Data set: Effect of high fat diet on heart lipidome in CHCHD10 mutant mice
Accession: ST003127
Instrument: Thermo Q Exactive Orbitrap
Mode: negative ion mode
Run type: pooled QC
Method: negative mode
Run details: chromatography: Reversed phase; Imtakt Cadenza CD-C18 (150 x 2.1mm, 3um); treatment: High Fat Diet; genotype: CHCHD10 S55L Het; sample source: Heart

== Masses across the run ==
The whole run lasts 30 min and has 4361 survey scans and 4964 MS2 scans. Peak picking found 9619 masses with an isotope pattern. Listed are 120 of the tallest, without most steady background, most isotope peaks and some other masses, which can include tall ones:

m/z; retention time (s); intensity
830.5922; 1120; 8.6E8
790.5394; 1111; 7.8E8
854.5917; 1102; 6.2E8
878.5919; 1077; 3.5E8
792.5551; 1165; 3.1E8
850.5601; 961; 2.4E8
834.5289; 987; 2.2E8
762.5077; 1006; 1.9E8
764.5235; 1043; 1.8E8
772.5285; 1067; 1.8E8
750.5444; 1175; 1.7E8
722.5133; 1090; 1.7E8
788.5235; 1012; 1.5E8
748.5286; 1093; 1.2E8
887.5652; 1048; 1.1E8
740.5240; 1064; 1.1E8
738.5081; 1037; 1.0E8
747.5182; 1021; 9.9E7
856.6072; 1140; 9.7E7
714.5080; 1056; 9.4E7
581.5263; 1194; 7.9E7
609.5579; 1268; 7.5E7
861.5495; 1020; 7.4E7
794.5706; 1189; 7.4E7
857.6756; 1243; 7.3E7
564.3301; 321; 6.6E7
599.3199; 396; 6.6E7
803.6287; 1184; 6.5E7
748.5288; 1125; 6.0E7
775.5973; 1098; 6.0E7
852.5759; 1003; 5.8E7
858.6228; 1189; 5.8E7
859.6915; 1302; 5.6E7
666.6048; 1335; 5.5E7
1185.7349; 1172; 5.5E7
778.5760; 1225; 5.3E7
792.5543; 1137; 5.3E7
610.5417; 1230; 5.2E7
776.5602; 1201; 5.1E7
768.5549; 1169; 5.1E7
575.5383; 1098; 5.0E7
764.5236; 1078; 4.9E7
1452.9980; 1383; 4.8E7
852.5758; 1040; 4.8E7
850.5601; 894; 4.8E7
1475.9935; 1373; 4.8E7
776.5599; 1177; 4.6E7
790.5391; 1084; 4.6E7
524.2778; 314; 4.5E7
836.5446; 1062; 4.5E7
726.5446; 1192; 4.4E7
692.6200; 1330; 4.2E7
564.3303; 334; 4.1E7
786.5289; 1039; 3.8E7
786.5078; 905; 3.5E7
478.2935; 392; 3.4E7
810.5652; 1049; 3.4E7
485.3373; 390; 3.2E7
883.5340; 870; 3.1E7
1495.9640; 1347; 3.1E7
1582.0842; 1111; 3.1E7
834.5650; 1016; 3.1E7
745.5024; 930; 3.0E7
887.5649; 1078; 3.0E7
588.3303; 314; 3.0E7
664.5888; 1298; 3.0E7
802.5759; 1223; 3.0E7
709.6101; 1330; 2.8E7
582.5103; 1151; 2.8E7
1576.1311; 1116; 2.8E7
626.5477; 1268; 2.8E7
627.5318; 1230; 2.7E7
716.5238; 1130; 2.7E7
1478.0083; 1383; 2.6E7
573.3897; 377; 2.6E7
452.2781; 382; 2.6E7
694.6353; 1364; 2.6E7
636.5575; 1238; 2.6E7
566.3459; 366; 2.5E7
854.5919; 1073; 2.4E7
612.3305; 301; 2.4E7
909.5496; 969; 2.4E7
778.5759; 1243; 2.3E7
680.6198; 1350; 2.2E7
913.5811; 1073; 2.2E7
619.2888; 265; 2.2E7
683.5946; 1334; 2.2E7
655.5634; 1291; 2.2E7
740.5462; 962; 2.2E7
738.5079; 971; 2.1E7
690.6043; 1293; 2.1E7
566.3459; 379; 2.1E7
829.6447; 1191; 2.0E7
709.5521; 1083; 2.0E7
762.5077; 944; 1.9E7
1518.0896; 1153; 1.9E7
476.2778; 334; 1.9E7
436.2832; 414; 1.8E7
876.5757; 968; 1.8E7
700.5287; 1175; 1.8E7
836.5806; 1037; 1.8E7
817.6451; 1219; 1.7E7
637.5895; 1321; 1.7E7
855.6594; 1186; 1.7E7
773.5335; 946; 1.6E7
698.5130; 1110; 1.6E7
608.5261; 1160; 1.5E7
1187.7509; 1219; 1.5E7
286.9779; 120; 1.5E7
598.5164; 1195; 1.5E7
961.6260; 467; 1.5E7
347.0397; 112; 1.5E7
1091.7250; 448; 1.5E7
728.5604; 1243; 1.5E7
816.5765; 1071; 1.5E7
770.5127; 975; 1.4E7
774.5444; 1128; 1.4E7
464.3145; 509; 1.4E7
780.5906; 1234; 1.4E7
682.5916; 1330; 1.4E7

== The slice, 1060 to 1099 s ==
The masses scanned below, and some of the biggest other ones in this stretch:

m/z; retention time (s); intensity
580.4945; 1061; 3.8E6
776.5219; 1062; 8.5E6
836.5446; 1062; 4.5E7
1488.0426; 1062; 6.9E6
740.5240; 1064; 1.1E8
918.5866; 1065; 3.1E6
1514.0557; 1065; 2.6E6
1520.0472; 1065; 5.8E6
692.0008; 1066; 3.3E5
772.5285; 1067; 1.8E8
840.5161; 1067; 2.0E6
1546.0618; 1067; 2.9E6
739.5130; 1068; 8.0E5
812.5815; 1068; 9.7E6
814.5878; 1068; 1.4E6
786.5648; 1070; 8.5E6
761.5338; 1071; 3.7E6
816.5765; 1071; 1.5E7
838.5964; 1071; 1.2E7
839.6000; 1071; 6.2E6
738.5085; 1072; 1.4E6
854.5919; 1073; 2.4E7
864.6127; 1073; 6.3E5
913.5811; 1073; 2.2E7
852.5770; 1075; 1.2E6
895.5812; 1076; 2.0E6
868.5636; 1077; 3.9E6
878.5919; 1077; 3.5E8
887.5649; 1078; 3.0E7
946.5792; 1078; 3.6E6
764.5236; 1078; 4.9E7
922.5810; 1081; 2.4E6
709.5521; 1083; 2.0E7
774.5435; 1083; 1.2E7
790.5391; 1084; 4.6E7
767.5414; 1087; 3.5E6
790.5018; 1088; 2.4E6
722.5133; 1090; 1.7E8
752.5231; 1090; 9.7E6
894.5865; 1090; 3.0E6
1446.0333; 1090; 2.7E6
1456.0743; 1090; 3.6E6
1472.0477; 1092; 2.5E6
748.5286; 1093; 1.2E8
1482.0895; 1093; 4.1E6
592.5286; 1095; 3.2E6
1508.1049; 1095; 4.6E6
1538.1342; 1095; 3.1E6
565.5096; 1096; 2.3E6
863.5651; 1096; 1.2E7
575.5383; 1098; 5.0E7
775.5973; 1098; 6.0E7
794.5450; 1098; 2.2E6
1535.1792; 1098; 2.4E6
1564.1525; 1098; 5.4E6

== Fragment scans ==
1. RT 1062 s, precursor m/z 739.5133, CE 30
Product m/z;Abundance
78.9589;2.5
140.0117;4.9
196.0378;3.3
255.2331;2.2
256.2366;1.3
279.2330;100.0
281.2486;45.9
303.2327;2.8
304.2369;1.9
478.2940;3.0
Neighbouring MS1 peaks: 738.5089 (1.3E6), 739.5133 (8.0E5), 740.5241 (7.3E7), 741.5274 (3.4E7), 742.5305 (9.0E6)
Likely the lipid PE 36:4 (C41H74NO8P, [M-H]-). What was isolated is the M+1 isotope of that ion. Estimated probability 0.86.

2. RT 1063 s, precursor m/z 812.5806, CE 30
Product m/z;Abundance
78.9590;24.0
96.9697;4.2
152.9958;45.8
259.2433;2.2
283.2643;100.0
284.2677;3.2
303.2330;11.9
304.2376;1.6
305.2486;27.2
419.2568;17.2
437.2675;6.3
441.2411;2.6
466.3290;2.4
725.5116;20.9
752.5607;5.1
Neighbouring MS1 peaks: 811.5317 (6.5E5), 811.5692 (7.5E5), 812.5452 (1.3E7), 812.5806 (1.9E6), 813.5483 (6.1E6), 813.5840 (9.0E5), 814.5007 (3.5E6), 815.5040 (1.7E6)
Ion formula probably C45H83NO9P-. Estimated probability 0.69. The spectrum may be mixed.
Peaks:
- 752.5607 C43H79NO7P-
- 725.5116 C41H74O8P-
- 437.2675 C21H42O7P-
- 419.2568 C21H40O6P-
- 305.2486 C20H33O2-
- 303.2330 C20H31O2-
- 283.2643 C18H35O2-
- 152.9958 C3H6O5P-
- 96.9697 H2O4P-
- 78.9590 O3P-

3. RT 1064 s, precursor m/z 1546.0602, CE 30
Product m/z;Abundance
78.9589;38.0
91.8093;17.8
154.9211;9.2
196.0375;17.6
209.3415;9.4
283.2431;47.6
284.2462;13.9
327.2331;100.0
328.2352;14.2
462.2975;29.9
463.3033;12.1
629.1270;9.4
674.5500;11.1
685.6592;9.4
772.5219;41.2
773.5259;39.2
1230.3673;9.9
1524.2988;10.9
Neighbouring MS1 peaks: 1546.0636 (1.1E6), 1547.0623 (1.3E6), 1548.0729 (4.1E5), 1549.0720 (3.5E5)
[2M-H]- of PE O-40:8, C45H76NO7P. This ion alone may not settle the call. Estimated probability 0.93.
Peaks:
- 462.2975 C23H45NO6P-
- 196.0375 C5H11NO5P-
- 78.9589 O3P-

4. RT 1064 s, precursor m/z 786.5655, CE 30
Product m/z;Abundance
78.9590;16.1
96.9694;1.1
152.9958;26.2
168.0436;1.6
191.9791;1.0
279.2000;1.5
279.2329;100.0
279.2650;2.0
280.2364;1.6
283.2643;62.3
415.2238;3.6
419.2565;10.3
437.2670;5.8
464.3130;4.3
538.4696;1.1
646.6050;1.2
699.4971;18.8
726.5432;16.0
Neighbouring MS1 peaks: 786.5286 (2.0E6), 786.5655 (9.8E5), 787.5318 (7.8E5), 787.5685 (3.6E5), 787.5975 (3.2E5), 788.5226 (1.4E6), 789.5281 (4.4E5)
Ion formula probably C43H81NO9P-. Estimated probability 0.56. The spectrum may be mixed.
Peaks:
- 726.5432 C41H77NO7P-
- 699.4971 C39H72O8P-
- 437.2670 C21H42O7P-
- 419.2565 C21H40O6P-
- 283.2643 C18H35O2-
- 279.2329 C18H31O2-
- 152.9958 C3H6O5P-
- 78.9590 O3P-

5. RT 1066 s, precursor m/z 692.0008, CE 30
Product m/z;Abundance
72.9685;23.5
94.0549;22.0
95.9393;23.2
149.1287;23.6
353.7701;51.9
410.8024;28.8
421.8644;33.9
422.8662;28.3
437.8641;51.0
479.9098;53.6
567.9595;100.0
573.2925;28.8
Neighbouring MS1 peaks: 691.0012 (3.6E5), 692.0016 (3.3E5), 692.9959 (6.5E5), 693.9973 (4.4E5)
Likely inorganic or metal-containing ion. Estimated probability 0.65.

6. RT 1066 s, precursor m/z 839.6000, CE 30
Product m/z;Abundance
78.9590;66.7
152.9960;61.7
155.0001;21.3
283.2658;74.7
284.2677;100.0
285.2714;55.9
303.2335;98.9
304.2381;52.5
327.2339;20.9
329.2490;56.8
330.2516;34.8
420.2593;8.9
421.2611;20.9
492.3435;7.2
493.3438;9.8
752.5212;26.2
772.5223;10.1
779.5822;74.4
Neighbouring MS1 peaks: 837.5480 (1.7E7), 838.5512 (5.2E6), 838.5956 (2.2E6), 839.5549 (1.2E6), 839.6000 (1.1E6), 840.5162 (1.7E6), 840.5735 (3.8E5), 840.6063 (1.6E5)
The ion is C47H85NO9P-. Estimated probability 0.96. Class: Glycerophospholipids. What was isolated is the M+1 isotope of that ion. The spectrum may be mixed.

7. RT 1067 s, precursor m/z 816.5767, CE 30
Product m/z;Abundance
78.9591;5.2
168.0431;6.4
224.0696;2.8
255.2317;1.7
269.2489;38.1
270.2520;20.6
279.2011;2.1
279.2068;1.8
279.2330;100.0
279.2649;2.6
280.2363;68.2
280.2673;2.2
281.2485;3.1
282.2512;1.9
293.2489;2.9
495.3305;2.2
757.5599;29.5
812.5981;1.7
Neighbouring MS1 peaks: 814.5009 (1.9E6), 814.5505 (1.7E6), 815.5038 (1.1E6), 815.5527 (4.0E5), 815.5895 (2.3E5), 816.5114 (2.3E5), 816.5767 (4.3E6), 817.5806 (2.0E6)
Ion formula probably C44H83NO10P-. Estimated probability 0.53.
Peaks:
- 279.2330 C18H31O2-
- 269.2489 C17H33O2-
- 168.0431 C4H11NO4P-
- 78.9591 O3P-

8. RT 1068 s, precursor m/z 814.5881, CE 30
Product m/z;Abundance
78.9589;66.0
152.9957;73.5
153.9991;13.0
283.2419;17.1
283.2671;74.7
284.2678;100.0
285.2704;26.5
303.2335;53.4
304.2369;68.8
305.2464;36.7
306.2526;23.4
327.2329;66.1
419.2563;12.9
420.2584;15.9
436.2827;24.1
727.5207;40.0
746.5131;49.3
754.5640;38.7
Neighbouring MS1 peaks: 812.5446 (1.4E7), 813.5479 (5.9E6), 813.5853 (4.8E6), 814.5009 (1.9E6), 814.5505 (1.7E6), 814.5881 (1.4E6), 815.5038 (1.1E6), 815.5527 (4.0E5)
Ion formula probably C45H83NO9P-. What was isolated is the M+2 isotope of that ion. The spectrum may be mixed.

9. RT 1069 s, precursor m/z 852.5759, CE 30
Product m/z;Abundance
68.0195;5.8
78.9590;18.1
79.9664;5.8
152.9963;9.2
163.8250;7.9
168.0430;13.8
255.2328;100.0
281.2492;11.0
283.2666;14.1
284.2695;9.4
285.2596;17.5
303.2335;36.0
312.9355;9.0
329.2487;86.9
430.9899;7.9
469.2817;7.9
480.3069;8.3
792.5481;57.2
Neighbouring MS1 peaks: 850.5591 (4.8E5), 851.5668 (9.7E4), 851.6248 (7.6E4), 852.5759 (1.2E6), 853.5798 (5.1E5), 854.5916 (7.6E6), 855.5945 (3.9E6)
A weak lead: PC 38:5, C46H82NO8P, [M+HCOO]-. Estimated probability 0.53.
Peaks:
- 329.2487 C22H33O2-
- 303.2335 C20H31O2-
- 285.2596 C21H33-
- 281.2492 C18H33O2-
- 255.2328 C16H31O2-
- 168.0430 C4H11NO4P-
- 152.9963 C3H6O5P-
- 78.9590 O3P-

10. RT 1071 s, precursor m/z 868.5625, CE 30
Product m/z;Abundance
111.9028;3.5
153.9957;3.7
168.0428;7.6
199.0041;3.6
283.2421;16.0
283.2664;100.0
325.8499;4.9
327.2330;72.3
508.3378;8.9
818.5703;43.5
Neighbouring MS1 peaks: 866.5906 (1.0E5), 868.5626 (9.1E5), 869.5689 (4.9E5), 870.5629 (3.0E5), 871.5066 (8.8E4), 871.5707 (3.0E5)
Ion formula probably C48H84ClNO8P-.

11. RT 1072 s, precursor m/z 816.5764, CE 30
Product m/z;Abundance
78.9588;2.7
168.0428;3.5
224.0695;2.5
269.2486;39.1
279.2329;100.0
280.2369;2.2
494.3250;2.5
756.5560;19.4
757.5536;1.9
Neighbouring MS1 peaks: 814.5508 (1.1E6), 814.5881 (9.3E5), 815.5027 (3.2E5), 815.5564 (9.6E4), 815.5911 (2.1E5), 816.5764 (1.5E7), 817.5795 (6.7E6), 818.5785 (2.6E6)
Level 3: PC 17:0_18:2 | C43H82NO8P | [M+HCOO]-. Double-bond positions are not determined.
Peaks:
- 756.5560 C42H79NO8P-
- 279.2329 C18H31O2-
- 269.2486 C17H33O2-

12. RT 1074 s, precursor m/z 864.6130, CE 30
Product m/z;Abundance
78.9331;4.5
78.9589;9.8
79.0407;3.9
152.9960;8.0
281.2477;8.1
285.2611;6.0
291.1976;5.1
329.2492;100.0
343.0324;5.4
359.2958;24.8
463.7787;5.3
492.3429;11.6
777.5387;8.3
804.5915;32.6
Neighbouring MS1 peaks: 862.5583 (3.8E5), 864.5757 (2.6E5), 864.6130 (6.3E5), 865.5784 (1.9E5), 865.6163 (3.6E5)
Ion C49H87NO9P-, likely [M+HCOO]- of C48H86NO7P; structure open. Estimated probability 0.92. Class: Glycerophospholipids.
Peaks:
- 804.5915 C47H83NO7P-
- 359.2958 C24H39O2-
- 329.2492 C22H33O2-
- 281.2477 C18H33O2-
- 152.9960 C3H6O5P-
- 78.9589 O3P-

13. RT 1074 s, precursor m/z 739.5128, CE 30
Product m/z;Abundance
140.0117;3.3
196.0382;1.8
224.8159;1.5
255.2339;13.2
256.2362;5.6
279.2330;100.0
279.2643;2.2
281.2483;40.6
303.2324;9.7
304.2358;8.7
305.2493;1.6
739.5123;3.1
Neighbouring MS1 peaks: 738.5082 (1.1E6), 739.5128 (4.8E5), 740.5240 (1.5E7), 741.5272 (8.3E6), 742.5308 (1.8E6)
Likely the lipid PE 36:4 (C41H74NO8P, [M-H]-). What was isolated is the M+1 isotope of that ion. Estimated probability 0.88.

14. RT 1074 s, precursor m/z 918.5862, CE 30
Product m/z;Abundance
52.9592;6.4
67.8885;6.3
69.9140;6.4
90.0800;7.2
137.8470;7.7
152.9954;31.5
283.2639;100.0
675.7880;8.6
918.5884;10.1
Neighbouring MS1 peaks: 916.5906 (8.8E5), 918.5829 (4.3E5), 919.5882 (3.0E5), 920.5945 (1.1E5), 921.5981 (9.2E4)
Ion formula probably C51H85NO11P-. Estimated probability 0.50.
Peaks:
- 918.5884 C51H85NO11P- precursor
- 283.2639 C18H35O2-
- 152.9954 C3H6O5P-

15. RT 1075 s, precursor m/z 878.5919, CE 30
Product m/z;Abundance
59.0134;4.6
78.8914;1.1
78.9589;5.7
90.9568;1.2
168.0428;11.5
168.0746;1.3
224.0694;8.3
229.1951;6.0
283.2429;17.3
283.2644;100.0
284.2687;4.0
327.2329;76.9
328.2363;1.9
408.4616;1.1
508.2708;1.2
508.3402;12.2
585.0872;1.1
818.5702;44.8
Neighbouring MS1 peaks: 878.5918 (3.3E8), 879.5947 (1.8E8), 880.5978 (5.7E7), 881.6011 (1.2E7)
Elutes with scan 10, and together they fit one molecule, C48H84NO8P, as [M+Cl]- there and [M+HCOO]- here. phosphatidylcholine; PC 18:0_22:6; C48H84NO8P; [M+HCOO]-.
Peaks:
- 818.5702 C47H81NO8P-
- 508.3402 C25H51NO7P-
- 327.2329 C22H31O2-
- 283.2644 C18H35O2-
- 283.2429 C21H31-
- 224.0694 C7H15NO5P-
- 168.0428 C4H11NO4P-
- 78.9589 O3P-
- 59.0134 C2H3O2-

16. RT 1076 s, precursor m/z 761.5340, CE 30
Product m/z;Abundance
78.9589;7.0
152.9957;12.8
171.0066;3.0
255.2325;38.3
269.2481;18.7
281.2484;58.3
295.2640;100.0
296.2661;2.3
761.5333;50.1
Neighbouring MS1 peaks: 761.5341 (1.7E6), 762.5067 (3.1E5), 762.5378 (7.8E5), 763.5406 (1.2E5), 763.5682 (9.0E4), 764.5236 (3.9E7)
Lipid: PG 35:1 (C41H79O10P, [M-H]-).
Peaks:
- 761.5333 C41H78O10P- precursor
- 295.2640 C19H35O2-
- 281.2484 C18H33O2-
- 269.2481 C17H33O2-
- 255.2325 C16H31O2-
- 152.9957 C3H6O5P-
- 78.9589 O3P-

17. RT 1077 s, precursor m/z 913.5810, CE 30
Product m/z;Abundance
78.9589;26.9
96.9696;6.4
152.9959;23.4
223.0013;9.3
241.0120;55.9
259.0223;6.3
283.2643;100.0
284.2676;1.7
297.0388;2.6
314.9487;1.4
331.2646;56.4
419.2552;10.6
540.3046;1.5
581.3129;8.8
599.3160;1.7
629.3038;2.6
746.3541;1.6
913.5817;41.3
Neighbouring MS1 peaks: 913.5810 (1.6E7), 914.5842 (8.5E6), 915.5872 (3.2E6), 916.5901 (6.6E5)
[M-H]- of PI 18:0_22:4, C49H87O13P (rule-based lipid annotation). Chain lengths come from the fragments; sn-positions and double-bond positions are open.
Peaks:
- 913.5817 C49H86O13P- precursor
- 331.2646 C22H35O2-
- 283.2643 C18H35O2-
- 259.0223 C6H12O9P-
- 241.0120 C6H10O8P-
- 223.0013 C6H8O7P-
- 152.9959 C3H6O5P-
- 96.9696 H2O4P-
- 78.9589 O3P-

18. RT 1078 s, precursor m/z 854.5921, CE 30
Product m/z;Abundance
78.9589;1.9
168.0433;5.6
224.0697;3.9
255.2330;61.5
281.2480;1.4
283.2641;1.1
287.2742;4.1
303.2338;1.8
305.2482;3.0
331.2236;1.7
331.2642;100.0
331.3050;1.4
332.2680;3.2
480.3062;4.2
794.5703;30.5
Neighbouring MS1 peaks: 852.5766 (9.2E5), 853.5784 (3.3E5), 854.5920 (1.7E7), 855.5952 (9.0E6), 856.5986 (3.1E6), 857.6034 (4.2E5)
Level 3: PC 16:0_22:4 | C46H84NO8P | [M+HCOO]-. Chain lengths come from the fragments; sn-positions and double-bond positions are open.
Peaks:
- 794.5703 C45H81NO8P-
- 331.2642 C22H35O2-
- 287.2742 C21H35-
- 255.2330 C16H31O2-
- 168.0433 C4H11NO4P-

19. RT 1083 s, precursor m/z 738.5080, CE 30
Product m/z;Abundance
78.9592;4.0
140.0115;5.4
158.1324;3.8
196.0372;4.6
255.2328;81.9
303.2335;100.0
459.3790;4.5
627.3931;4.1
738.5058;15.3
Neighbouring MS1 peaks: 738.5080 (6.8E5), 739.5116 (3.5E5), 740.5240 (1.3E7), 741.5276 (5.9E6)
Fragments are those of a phosphatidylethanolamine. Mass fits PE 16:0_20:4, C41H74NO8P, as [M-H]-.
Peaks:
- 738.5058 C41H73NO8P- precursor
- 303.2335 C20H31O2-
- 255.2328 C16H31O2-
- 196.0372 C5H11NO5P-
- 140.0115 C2H7NO4P-

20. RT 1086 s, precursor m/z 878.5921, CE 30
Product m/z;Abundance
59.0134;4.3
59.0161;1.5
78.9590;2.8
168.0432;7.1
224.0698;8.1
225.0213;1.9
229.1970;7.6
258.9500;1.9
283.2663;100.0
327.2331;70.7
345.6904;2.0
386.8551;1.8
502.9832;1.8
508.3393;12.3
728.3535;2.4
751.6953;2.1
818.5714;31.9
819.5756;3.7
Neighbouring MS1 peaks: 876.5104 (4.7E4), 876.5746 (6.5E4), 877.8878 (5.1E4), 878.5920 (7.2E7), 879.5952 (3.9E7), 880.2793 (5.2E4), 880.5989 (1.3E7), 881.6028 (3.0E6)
This mass peaks at the same time as that of scan 10, and together they fit one molecule, C48H84NO8P, as [M+Cl]- there and [M+HCOO]- here. The ion is then C49H85NO10P-.
Peaks:
- 818.5714 C47H81NO8P-
- 508.3393 C25H51NO7P-
- 327.2331 C22H31O2-
- 229.1970 C17H25-
- 224.0698 C7H15NO5P-
- 168.0432 C4H11NO4P-
- 59.0134 C2H3O2-

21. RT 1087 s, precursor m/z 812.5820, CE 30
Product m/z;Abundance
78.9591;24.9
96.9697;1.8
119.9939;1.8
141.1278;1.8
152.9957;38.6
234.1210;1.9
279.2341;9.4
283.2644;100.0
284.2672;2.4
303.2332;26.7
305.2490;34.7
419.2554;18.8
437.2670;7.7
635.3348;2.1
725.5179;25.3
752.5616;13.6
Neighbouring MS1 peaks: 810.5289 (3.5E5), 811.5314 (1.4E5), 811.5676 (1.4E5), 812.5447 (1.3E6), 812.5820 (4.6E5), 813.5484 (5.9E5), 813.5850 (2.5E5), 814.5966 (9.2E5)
Ion C45H83NO9P-, likely [M+HCOO]- of C44H82NO7P; structure open. Estimated probability 0.91. Class: Glycerophospholipids.
Peaks:
- 752.5616 C43H79NO7P-
- 437.2670 C21H42O7P-
- 419.2554 C21H40O6P-
- 305.2490 C20H33O2-
- 303.2332 C20H31O2-
- 283.2644 C18H35O2-
- 152.9957 C3H6O5P-
- 78.9591 O3P-

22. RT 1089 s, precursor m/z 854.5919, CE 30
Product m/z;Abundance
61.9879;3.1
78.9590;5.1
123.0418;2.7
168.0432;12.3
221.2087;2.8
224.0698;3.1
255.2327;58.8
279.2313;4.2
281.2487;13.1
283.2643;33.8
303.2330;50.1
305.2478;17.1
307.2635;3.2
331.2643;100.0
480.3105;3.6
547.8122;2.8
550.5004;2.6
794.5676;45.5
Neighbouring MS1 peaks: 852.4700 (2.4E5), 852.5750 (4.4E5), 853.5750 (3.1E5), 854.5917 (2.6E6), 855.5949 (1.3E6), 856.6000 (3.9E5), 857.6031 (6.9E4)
[M+HCOO]- of PC 38:4, C46H84NO8P (rule-based lipid annotation). Only the total of carbons and double bonds is known.
Peaks:
- 331.2643 C22H35O2-
- 305.2478 C20H33O2-
- 303.2330 C20H31O2-
- 283.2643 C18H35O2-
- 281.2487 C18H33O2-
- 255.2327 C16H31O2-
- 168.0432 C4H11NO4P-
- 78.9590 O3P-

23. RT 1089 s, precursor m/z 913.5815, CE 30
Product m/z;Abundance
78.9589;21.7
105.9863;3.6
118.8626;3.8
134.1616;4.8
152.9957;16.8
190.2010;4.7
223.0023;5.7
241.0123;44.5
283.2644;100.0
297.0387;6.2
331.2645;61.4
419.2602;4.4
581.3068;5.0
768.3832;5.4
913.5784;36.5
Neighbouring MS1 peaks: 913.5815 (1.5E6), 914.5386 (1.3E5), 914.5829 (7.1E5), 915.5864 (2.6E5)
phosphatidylinositol; PI 18:0_22:4; C49H87O13P; [M-H]-.
Peaks:
- 913.5784 C49H86O13P- precursor
- 419.2602 C28H35O3-
- 331.2645 C22H35O2-
- 297.0387 C9H14O9P-
- 283.2644 C18H35O2-
- 241.0123 C6H10O8P-
- 152.9957 C3H6O5P-
- 78.9589 O3P-

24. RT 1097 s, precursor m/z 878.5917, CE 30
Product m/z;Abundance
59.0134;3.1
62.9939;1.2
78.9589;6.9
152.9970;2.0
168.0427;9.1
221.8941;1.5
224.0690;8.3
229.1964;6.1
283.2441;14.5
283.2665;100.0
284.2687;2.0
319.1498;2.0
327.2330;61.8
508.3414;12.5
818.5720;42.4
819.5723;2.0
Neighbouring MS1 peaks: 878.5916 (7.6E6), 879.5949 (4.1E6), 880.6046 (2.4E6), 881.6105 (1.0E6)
This mass peaks at the same time as that of scan 10, and together they fit one molecule, C48H84NO8P, as [M+Cl]- there and [M+HCOO]- here. The ion is then C49H85NO10P-.
Peaks:
- 818.5720 C47H81NO8P-
- 508.3414 C25H51NO7P-
- 327.2330 C22H31O2-
- 229.1964 C17H25-
- 224.0690 C7H15NO5P-
- 168.0427 C4H11NO4P-
- 78.9589 O3P-

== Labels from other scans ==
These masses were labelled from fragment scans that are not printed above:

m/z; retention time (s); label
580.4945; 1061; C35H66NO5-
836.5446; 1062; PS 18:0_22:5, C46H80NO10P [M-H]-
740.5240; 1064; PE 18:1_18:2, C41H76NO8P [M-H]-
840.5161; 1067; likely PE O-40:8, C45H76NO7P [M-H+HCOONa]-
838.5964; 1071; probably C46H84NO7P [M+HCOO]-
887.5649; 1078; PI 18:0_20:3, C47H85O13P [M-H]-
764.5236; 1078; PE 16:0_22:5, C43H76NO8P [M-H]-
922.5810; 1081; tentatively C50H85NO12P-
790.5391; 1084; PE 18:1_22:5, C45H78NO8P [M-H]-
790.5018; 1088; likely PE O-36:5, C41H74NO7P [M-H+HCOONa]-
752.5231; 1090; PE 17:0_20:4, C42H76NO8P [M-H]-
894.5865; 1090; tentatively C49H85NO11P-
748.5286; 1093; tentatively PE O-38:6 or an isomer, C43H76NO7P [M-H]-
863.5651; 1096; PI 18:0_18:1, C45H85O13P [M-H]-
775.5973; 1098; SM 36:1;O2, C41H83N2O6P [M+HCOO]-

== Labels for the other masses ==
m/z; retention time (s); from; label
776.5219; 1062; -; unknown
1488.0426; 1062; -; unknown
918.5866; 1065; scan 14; tentatively C51H85NO11P-
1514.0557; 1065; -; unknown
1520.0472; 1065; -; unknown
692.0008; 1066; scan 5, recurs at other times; probably an inorganic or metal-containing ion (perhaps background, or a peak's tail)
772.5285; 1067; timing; probably [M-H]- of the molecule that gives 840.5161 (likely PE O-40:8)
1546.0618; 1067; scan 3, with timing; probably [2M-H]- of the molecule that gives 840.5161 (likely PE O-40:8)
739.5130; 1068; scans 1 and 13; perhaps an isotope peak of C41H73NO8P-
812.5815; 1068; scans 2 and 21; probably C44H82NO7P [M+HCOO]-
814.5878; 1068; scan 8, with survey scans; probably an isotope peak of 812.5815
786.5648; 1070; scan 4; tentatively C43H81NO9P- (the spectrum may be mixed)
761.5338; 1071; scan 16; PG 35:1 or its isomer BMP, C41H79O10P [M-H]-
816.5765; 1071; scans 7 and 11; PC 17:0_18:2, C43H82NO8P [M+HCOO]-
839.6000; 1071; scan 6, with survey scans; probably an isotope peak of 838.5964
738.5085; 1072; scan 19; PE 16:0_20:4, C41H74NO8P [M-H]-
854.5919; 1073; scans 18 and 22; PC 16:0_22:4, C46H84NO8P [M+HCOO]-
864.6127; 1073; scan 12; probably C48H86NO7P [M+HCOO]-
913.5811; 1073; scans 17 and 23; PI 18:0_22:4, C49H87O13P [M-H]-
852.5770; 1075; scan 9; tentatively PC 38:5, C46H82NO8P [M+HCOO]-
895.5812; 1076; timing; probably [M+NO3]- of the molecule that gives 878.5919 (PC 18:0_22:6)
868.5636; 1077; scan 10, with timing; probably [M+Cl]- of the molecule that gives 878.5919 (PC 18:0_22:6)
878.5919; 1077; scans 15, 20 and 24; PC 18:0_22:6, C48H84NO8P [M+HCOO]-
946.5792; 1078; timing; probably [M+HCOO+HCOONa]- of the molecule that gives 878.5919 (PC 18:0_22:6)
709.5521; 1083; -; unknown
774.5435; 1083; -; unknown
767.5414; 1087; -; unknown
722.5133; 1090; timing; probably [M-H]- of the molecule that gives 790.5018 (likely PE O-36:5)
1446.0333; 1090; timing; probably [2M-H]- of the molecule that gives 790.5018 (likely PE O-36:5)
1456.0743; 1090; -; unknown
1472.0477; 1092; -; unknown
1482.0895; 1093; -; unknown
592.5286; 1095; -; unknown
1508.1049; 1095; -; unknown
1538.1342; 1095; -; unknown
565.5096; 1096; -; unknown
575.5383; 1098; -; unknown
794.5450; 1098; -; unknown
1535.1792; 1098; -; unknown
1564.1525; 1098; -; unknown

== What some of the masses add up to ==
- At 1067 s, 3 masses probably come from one molecule, likely PE O-40:8 (C45H76NO7P): 840.5161 [M-H+HCOONa]-, 772.5285 [M-H]- and 1546.0618 [2M-H]-.
- At 1077 s, 4 masses probably come from one molecule, PC 18:0_22:6 (C48H84NO8P): 878.5919 [M+HCOO]-, 868.5636 [M+Cl]-, 895.5812 [M+NO3]- and 946.5792 [M+HCOO+HCOONa]-.
- At 1088 s, 3 masses probably come from one molecule, likely PE O-36:5 (C41H74NO7P): 790.5018 [M-H+HCOONa]-, 722.5133 [M-H]- and 1446.0333 [2M-H]-.